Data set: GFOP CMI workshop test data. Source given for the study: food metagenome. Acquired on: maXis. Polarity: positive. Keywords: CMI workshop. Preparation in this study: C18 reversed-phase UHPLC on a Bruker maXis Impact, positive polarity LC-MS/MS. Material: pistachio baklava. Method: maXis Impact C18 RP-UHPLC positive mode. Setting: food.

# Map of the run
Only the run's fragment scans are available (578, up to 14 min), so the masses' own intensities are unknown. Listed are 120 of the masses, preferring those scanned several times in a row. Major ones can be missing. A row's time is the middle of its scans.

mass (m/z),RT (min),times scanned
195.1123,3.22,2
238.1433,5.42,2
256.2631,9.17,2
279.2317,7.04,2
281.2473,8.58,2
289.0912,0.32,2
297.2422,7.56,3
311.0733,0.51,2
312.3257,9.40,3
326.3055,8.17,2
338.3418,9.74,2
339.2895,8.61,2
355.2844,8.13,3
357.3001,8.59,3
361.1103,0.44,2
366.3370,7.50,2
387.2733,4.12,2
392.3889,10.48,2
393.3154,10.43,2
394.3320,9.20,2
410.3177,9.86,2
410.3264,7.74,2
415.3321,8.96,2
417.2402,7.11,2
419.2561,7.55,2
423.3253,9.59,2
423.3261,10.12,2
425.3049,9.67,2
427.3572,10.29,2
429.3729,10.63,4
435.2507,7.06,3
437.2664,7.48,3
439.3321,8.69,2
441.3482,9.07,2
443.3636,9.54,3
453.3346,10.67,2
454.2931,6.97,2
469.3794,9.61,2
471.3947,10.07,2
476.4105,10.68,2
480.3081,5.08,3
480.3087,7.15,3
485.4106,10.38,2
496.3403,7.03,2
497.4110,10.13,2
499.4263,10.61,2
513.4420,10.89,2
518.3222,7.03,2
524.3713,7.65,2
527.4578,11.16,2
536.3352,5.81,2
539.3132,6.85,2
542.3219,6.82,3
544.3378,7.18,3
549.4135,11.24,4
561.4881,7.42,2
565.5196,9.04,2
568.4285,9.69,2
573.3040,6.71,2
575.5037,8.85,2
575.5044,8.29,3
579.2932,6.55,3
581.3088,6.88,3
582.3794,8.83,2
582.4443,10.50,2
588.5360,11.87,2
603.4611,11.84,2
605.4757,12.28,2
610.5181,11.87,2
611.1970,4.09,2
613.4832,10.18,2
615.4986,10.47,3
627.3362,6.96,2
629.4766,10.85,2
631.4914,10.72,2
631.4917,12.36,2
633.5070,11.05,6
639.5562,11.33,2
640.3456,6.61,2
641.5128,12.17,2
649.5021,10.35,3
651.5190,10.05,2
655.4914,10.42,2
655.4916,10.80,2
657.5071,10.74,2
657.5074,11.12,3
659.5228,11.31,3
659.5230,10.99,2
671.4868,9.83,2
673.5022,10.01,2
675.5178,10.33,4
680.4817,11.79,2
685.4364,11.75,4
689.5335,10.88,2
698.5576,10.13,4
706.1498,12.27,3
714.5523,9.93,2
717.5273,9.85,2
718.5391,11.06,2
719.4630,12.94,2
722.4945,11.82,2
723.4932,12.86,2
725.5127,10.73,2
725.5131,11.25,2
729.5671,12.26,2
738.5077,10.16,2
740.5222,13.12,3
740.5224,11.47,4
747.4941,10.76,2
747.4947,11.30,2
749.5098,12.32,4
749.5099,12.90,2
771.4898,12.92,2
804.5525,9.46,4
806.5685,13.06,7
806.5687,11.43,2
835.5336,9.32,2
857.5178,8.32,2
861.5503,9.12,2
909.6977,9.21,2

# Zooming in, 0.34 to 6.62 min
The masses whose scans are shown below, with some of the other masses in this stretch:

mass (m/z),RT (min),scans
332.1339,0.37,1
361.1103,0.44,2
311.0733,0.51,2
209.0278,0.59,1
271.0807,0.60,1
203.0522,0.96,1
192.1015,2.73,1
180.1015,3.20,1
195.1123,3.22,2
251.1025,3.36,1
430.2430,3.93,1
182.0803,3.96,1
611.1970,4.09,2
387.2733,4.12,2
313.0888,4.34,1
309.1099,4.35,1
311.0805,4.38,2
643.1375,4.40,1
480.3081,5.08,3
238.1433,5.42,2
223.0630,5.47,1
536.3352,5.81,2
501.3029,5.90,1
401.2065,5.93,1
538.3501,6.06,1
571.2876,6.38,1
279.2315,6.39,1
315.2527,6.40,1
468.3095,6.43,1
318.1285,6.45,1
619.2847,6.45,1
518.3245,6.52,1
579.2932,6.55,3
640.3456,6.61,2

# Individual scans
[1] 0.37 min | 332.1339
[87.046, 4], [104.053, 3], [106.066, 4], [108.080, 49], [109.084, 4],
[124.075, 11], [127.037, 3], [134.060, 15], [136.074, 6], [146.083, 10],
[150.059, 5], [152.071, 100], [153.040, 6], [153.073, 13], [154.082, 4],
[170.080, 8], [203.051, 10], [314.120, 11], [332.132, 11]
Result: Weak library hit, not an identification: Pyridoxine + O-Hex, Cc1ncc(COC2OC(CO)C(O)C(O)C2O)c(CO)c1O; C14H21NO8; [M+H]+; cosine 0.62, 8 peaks. Formula: undetermined. Mass differences fit C6H12O6 to 152.071. Small ions: 152.071 C8H10NO2+, 108.080 C7H10N+.

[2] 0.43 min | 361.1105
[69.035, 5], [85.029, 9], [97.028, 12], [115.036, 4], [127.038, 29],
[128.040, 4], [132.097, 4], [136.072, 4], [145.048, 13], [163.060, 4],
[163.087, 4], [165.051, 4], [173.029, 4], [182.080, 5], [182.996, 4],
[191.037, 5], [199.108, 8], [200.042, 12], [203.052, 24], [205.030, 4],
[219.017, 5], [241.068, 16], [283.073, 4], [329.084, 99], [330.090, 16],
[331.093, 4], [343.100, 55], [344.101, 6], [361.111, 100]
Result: Best ion formula, uncertain: C13H22NaO10+.
Assigned peaks:
- m/z 85.029 C4H5O2+
- m/z 97.028 C5H5O2+
- m/z 115.036 C3H8NaO3+
- m/z 127.038 C6H7O3+
- m/z 145.048 C4H10NaO4+
- m/z 165.051 C7H10NaO3+
- m/z 203.052 C6H12NaO6+
- m/z 241.068 C9H14NaO6+
- m/z 329.084 C12H18NaO9+
- m/z 343.100 C13H20NaO9+
- m/z 361.111 precursor

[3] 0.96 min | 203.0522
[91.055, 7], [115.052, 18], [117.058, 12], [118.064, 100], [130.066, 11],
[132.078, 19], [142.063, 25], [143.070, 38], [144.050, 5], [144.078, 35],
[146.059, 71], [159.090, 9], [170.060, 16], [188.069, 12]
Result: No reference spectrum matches. Formula: undetermined. Small ions: 130.066 C9H8N+, 91.055 C7H7+.

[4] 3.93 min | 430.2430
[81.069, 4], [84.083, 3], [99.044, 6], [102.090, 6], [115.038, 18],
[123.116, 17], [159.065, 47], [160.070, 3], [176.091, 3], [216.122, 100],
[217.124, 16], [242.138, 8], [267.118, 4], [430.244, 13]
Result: [M+H]+ of C21H35NO8, probably COC(=O)CCC(=O)OCCN1C(C)(C)CC(OC(=O)CCC(=O)OC)CC1(C)C.
Assigned peaks:
- m/z 81.069 C6H9+
- m/z 99.044 C5H7O2+
- m/z 102.090 C5H12NO+
- m/z 115.038 C5H7O3+ from *C(=O)CCC(=O)OC
- m/z 123.116 C9H15+
- m/z 159.065 C7H11O4+ from *CCOC(=O)CCC(=O)OC
- m/z 216.122 C10H18NO4+
- m/z 242.138 C12H20NO4+
- m/z 430.244 precursor
Chance of each structure for C21H35NO8 [M+H]+:
- COC(=O)CCC(=O)OCCN1C(C)(C)CC(OC(=O)CCC(=O)OC)CC1(C)C: 0.78
- not listed: 0.22

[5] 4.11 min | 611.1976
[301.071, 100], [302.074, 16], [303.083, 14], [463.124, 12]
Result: Likely Hesperidin, COc1ccc(C2CC(=O)c3c(O)cc(OC4OC(COC5OC(C)C(O)C(O)C5O)C(O)C(O)C4O)cc3O2)cc1O or a close isomer (C28H34O15, [M+H]+).
Assigned peaks:
- m/z 301.071 C16H13O6+
- m/z 463.124 C22H23O11+
Chance of each structure for C28H34O15 [M+H]+:
- Hesperidin, COc1ccc(C2CC(=O)c3c(O)cc(OC4OC(COC5OC(C)C(O)C(O)C5O)C(O)C(O)C4O)cc3O2)cc1O: 0.42
- Neohesperidin, COc1ccc(C2CC(=O)c3c(O)cc(OC4OC(CO)C(O)C(O)C4OC4OC(C)C(O)C(O)C4O)cc3O2)cc1O: 0.11
- not listed: 0.47

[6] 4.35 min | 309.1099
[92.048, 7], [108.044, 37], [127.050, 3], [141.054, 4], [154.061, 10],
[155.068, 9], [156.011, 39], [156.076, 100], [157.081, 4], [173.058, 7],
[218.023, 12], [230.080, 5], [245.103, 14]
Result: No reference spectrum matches. Formula: undetermined. Small ions: 156.076 C6H10N3O2+, 154.061 C6H8N3O2+.

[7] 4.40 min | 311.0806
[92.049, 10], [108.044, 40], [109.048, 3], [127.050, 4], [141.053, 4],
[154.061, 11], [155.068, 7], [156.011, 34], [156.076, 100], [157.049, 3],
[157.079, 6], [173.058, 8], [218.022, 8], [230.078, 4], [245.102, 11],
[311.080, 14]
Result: [M+H]+ of C12H14N4O4S, probably Sulfadimethoxine, COc1cc(NS(=O)(=O)c2ccc(N)cc2)nc(OC)n1. Likely class: Benzene and substituted derivatives.
Assigned peaks:
- m/z 92.049 C6H6N+ from *c1ccc(N)cc1
- m/z 108.044 C6H6NO+
- m/z 154.061 C6H8N3O2+ from *Nc1cc(OC)nc(OC)n1
- m/z 156.011 C6H6NO2S+ from *S(=O)(=O)c1ccc(N)cc1
- m/z 156.076 C6H10N3O2+ from *Nc1cc(OC)nc(OC)n1
- m/z 218.022 C6H8N3O4S+ from *S(=O)(=O)Nc1cc(OC)nc(OC)n1
- m/z 245.102 C12H13N4O2+
- m/z 311.080 precursor
Chance of each structure for C12H14N4O4S [M+H]+:
- Sulfadimethoxine, COc1cc(NS(=O)(=O)c2ccc(N)cc2)nc(OC)n1: 0.79
- sulphamoprine, COc1cc(OC)nc(NS(=O)(=O)c2ccc(N)cc2)n1: 0.09
- Sulfadoxine, COc1ncnc(NS(=O)(=O)c2ccc(N)cc2)c1OC: 0.05
- not listed: 0.07

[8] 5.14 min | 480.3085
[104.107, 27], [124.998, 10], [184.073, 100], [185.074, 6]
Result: Likely the lipid LPC 15:1 or its isomer PC O-15:1 (C23H46NO7P, [M+H]+).
Assigned peaks:
- m/z 104.107 C5H14NO+
- m/z 184.073 C5H15NO4P+

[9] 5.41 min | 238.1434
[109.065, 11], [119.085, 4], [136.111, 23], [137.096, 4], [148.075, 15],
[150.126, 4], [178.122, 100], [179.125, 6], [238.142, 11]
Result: Ion C13H20NO3+, likely [M+H]+ of C13H19NO3; structure open.
Assigned peaks:
- m/z 109.065 C7H9O+
- m/z 119.085 C9H11+
- m/z 136.111 C9H14N+
- m/z 137.096 C9H13O+
- m/z 148.075 C9H10NO+
- m/z 178.122 C11H16NO+
- m/z 238.142 precursor

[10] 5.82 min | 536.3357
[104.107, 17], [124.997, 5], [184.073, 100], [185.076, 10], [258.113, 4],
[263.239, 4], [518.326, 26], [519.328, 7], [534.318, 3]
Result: Ion C26H51NO8P+, likely [M+H]+ of C26H50NO8P; structure open. Likely class: Glycerophospholipids.
Assigned peaks:
- m/z 104.107 C5H14NO+
- m/z 184.073 C5H15NO4P+
- m/z 258.113 C15H16NO3+
- m/z 518.326 C26H49NO7P+

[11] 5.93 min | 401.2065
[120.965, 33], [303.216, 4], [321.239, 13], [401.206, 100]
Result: Best ion formula, uncertain: C18H35NaO6P+.

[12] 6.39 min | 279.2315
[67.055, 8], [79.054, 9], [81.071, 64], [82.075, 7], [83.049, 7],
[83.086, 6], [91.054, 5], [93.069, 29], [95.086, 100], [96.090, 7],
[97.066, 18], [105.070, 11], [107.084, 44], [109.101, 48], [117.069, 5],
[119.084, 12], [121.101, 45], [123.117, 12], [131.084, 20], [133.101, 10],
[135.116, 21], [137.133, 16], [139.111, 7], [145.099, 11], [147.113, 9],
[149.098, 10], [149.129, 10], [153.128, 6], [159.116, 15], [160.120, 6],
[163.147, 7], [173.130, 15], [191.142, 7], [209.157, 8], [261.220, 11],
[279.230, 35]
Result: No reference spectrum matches. Formula: undetermined. Mass differences fit H2O to 261.220. Small ions: 163.147 C12H19+, 153.128 C10H17O+, 137.133 C10H17+, 133.101 C10H13+, 123.117 C9H15+, 121.101 C9H13+, 109.101 C8H13+, 105.070 C8H9+, 95.086 C7H11+, 93.069 C7H9+, 91.054 C7H7+, 83.086 C6H11+, 83.049 C5H7O+, 79.054 C6H7+.

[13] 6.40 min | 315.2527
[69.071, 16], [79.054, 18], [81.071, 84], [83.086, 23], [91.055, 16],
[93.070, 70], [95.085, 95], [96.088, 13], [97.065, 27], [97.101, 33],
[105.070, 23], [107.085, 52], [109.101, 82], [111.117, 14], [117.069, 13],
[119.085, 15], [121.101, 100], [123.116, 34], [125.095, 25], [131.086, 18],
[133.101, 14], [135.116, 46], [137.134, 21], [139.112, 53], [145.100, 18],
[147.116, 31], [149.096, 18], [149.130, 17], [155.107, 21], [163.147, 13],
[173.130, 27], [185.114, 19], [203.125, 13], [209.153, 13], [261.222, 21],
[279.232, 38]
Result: Ion C18H35O4+, likely [M+H]+ of C18H34O4; structure open.
Assigned peaks:
- m/z 79.054 C6H7+
- m/z 81.071 C6H9+
- m/z 83.086 C6H11+
- m/z 91.055 C7H7+
- m/z 93.070 C7H9+
- m/z 95.085 C7H11+
- m/z 97.065 C6H9O+
- m/z 97.101 C7H13+
- m/z 105.070 C8H9+
- m/z 107.085 C8H11+
- m/z 109.101 C8H13+
- m/z 111.117 C8H15+
- m/z 117.069 C9H9+
- m/z 119.085 C9H11+
- m/z 121.101 C9H13+
- m/z 123.116 C9H15+
- m/z 125.095 C8H13O+
- m/z 133.101 C10H13+
- m/z 135.116 C10H15+
- m/z 139.112 C9H15O+
- m/z 145.100 C11H13+
- m/z 147.116 C11H15+
- m/z 149.096 C10H13O+
- m/z 155.107 C9H15O2+
- m/z 163.147 C12H19+
- m/z 279.232 C18H31O2+
Chance of each structure for C18H34O4 [M+H]+:
- 18-hydroxy-(9,10)-epoxy-octadecanoate, O=C(O)CCCCCCCC1OC1CCCCCCCCO: 0.11
- not listed: 0.89

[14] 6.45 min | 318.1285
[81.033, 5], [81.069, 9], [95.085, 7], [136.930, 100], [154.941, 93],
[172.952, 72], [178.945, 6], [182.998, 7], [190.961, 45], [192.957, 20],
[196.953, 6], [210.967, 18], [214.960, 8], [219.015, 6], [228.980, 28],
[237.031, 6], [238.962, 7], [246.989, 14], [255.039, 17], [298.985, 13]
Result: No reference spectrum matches. Formula: undetermined. Small ions: 95.085 C7H11+, 81.069 C6H9+.

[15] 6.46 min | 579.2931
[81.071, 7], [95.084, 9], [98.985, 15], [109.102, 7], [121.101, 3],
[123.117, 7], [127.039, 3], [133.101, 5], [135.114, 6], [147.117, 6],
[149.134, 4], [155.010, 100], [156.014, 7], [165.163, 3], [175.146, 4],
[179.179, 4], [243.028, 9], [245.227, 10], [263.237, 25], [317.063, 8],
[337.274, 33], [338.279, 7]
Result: Best ion formula, uncertain: C27H48O11P+. Likely class: Glycerophospholipids.
Assigned peaks:
- m/z 98.985 H4O4P+
- m/z 123.117 C9H15+
- m/z 133.101 C10H13+
- m/z 147.117 C11H15+
- m/z 155.010 C3H8O5P+
- m/z 243.028 C13H7O5+
- m/z 245.227 C18H29+
- m/z 263.237 C18H31O+
- m/z 317.063 C9H18O10P+
- m/z 337.274 C21H37O3+

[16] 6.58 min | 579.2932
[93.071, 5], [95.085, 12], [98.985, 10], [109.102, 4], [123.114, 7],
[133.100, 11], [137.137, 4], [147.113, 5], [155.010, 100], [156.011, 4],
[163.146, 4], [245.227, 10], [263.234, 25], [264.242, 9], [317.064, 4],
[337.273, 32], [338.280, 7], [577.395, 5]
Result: Best ion formula, uncertain: C27H48O11P+. Likely class: Glycerophospholipids.
Assigned peaks:
- m/z 95.085 C7H11+
- m/z 109.102 C8H13+
- m/z 133.100 C10H13+
- m/z 155.010 C3H8O5P+
- m/z 245.227 C18H29+
- m/z 337.273 C21H37O3+

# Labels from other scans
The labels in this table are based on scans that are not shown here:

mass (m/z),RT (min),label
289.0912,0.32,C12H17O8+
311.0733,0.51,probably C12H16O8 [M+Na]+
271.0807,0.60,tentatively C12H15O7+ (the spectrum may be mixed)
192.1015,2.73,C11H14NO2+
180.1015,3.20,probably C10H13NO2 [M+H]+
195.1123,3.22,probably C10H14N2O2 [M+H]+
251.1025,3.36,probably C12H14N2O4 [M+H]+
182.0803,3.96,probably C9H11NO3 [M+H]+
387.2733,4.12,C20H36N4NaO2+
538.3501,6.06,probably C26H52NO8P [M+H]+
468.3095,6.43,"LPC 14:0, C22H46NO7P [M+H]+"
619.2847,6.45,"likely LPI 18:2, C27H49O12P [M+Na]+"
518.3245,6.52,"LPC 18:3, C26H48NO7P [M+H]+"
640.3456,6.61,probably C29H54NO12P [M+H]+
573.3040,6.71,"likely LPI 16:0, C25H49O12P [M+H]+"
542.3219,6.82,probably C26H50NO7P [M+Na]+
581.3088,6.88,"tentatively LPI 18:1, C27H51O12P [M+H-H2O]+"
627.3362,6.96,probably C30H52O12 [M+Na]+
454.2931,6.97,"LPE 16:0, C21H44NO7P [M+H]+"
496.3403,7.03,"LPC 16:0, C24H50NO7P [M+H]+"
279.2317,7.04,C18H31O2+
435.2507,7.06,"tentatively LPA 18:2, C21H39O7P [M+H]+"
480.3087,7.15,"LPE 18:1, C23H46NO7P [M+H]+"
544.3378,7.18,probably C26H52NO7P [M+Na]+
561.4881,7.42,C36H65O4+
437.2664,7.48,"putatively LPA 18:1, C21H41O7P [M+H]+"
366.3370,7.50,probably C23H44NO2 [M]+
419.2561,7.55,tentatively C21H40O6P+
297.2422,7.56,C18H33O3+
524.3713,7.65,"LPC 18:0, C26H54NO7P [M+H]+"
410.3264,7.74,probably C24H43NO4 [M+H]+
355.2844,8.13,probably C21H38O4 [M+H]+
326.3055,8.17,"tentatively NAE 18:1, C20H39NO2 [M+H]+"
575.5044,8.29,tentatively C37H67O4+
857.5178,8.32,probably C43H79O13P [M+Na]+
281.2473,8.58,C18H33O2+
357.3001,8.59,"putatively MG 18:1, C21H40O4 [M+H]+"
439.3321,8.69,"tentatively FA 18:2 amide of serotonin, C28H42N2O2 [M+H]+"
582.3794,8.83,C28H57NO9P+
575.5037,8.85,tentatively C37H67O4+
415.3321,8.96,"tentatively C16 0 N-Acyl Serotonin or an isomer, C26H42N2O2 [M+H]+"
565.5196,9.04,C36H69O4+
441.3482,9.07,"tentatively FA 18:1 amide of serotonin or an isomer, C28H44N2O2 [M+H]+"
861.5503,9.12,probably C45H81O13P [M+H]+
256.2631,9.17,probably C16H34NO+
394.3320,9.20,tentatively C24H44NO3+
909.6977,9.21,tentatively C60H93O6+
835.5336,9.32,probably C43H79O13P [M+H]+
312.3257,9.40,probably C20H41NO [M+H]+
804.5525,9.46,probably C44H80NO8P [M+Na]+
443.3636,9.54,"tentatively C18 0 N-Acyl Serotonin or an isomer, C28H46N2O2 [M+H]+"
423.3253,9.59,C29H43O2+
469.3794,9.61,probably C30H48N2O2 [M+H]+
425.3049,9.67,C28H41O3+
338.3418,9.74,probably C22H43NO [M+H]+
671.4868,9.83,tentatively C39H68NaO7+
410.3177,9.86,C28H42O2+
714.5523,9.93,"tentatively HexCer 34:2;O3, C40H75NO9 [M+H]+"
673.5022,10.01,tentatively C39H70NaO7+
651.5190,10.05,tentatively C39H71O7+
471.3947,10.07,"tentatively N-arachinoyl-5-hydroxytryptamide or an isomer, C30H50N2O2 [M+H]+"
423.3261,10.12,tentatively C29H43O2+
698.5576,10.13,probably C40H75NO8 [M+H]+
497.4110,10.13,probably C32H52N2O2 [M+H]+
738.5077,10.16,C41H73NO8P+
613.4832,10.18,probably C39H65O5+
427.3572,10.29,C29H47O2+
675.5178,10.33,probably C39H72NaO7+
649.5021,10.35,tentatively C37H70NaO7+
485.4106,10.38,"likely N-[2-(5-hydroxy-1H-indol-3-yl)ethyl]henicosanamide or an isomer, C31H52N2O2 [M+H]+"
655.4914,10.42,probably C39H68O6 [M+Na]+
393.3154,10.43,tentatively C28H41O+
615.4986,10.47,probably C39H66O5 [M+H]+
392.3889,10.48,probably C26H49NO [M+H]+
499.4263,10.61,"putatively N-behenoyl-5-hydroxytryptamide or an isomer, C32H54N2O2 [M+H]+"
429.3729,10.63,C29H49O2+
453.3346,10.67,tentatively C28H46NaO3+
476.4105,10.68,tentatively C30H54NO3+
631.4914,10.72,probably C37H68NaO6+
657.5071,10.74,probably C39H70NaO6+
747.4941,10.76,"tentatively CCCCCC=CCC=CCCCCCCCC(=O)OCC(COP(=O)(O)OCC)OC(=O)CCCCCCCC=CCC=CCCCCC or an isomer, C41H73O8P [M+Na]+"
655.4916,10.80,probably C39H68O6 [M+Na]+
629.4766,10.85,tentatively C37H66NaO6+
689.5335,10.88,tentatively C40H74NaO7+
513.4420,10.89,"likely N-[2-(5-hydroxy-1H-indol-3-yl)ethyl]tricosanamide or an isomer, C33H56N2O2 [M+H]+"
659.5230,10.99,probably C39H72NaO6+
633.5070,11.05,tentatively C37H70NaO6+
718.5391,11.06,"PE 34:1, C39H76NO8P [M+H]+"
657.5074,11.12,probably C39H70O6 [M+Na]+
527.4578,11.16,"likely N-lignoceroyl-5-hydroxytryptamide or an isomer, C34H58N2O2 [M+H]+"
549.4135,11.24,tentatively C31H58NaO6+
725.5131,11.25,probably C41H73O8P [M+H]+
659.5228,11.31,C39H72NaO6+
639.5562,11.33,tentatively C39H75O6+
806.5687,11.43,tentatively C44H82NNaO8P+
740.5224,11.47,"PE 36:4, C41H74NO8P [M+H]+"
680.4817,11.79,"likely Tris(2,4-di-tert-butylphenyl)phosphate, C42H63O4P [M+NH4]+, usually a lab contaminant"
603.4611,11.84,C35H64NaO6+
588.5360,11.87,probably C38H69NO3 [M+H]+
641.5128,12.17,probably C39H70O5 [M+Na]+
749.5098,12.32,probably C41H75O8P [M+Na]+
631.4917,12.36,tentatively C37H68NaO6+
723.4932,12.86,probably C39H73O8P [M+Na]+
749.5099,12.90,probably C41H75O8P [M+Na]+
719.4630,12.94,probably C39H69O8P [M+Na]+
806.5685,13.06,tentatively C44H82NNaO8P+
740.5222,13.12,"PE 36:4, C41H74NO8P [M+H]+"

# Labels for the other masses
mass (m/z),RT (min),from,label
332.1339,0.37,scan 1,not assigned
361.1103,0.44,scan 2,tentatively C13H22NaO10+
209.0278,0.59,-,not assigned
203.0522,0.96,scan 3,not assigned
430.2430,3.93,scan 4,"likely COC(=O)CCC(=O)OCCN1C(C)(C)CC(OC(=O)CCC(=O)OC)CC1(C)C, C21H35NO8 [M+H]+, usually a lab contaminant"
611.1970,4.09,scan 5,"likely Hesperidin or an isomer, C28H34O15 [M+H]+"
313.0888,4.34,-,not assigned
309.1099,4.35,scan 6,not assigned
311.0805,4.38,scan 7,"likely Sulfadimethoxine, C12H14N4O4S [M+H]+, often an added standard"
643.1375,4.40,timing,"probably [2M+Na]+ of the molecule that gives 311.0805 (likely Sulfadimethoxine), often an added standard"
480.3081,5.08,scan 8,"likely LPC 15:1 or its isomer PC O-15:1, C23H46NO7P [M+H]+"
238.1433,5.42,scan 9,probably C13H19NO3 [M+H]+
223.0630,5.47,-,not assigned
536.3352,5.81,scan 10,probably C26H50NO8P [M+H]+
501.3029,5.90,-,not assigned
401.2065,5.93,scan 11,tentatively C18H35NaO6P+
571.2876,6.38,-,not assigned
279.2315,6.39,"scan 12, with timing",probably [M+H-2H2O]+ of the molecule that gives 315.2527 (C18H34O4)
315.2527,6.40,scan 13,probably C18H34O4 [M+H]+
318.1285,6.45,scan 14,not assigned
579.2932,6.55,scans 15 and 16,tentatively C27H48O11P+
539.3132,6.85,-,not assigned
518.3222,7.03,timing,probably [M+Na]+ of the molecule that gives 496.3403 (LPC 16:0)
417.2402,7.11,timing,probably [M+H-H2O]+ of the molecule that gives 435.2507 (tentatively LPA 18:2)
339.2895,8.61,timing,probably [M+H-H2O]+ of the molecule that gives 357.3001 (putatively MG 18:1)
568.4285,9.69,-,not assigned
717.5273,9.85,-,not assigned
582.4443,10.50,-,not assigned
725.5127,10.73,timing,probably [M+H]+ of the molecule that gives 747.4941 (C41H73O8P)
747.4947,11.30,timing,probably [M+Na]+ of the molecule that gives 725.5131 (C41H73O8P)
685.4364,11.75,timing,"probably [M+Na]+ of the molecule that gives 680.4817 (likely Tris(2,4-di-tert-butylphenyl)phosphate), usually a lab contaminant"
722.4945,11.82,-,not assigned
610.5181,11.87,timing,probably [M+Na]+ of the molecule that gives 588.5360 (C38H69NO3)
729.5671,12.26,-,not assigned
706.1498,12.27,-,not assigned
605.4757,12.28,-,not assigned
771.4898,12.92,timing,probably [M+2Na-H]+ of the molecule that gives 749.5099 (C41H75O8P)

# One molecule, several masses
- At 4.38 min, 2 masses probably come from one molecule, likely Sulfadimethoxine (C12H14N4O4S), often an added standard: 311.0805 [M+H]+ and 643.1375 [2M+Na]+.
- At 6.40 min, 2 masses probably come from one molecule, C18H34O4: 315.2527 [M+H]+ and 279.2315 [M+H-2H2O]+.
- At 7.03 min, 2 masses probably come from one molecule, LPC 16:0 (C24H50NO7P): 496.3403 [M+H]+ and 518.3222 [M+Na]+.
- At 7.06 min, 2 masses probably come from one molecule, tentatively LPA 18:2 (C21H39O7P): 435.2507 [M+H]+ and 417.2402 [M+H-H2O]+.
- At 8.59 min, 2 masses probably come from one molecule, putatively MG 18:1 (C21H40O4): 357.3001 [M+H]+ and 339.2895 [M+H-H2O]+.
- At 10.76 min, 2 masses probably come from one molecule, tentatively CCCCCC=CCC=CCCCCCCCC(=O)OCC(COP(=O)(O)OCC)OC(=O)CCCCCCCC=CCC=CCCCCC or an isomer (C41H73O8P): 747.4941 [M+Na]+ and 725.5127 [M+H]+.
- At 11.25 min, 2 masses probably come from one molecule, C41H73O8P: 725.5131 [M+H]+ and 747.4947 [M+Na]+.
- At 11.79 min, 2 masses probably come from one molecule, likely Tris(2,4-di-tert-butylphenyl)phosphate (C42H63O4P), usually a lab contaminant: 680.4817 [M+NH4]+ and 685.4364 [M+Na]+.
- At 11.87 min, 2 masses probably come from one molecule, C38H69NO3: 588.5360 [M+H]+ and 610.5181 [M+Na]+.
- At 12.90 min, 2 masses probably come from one molecule, C41H75O8P: 749.5099 [M+Na]+ and 771.4898 [M+2Na-H]+.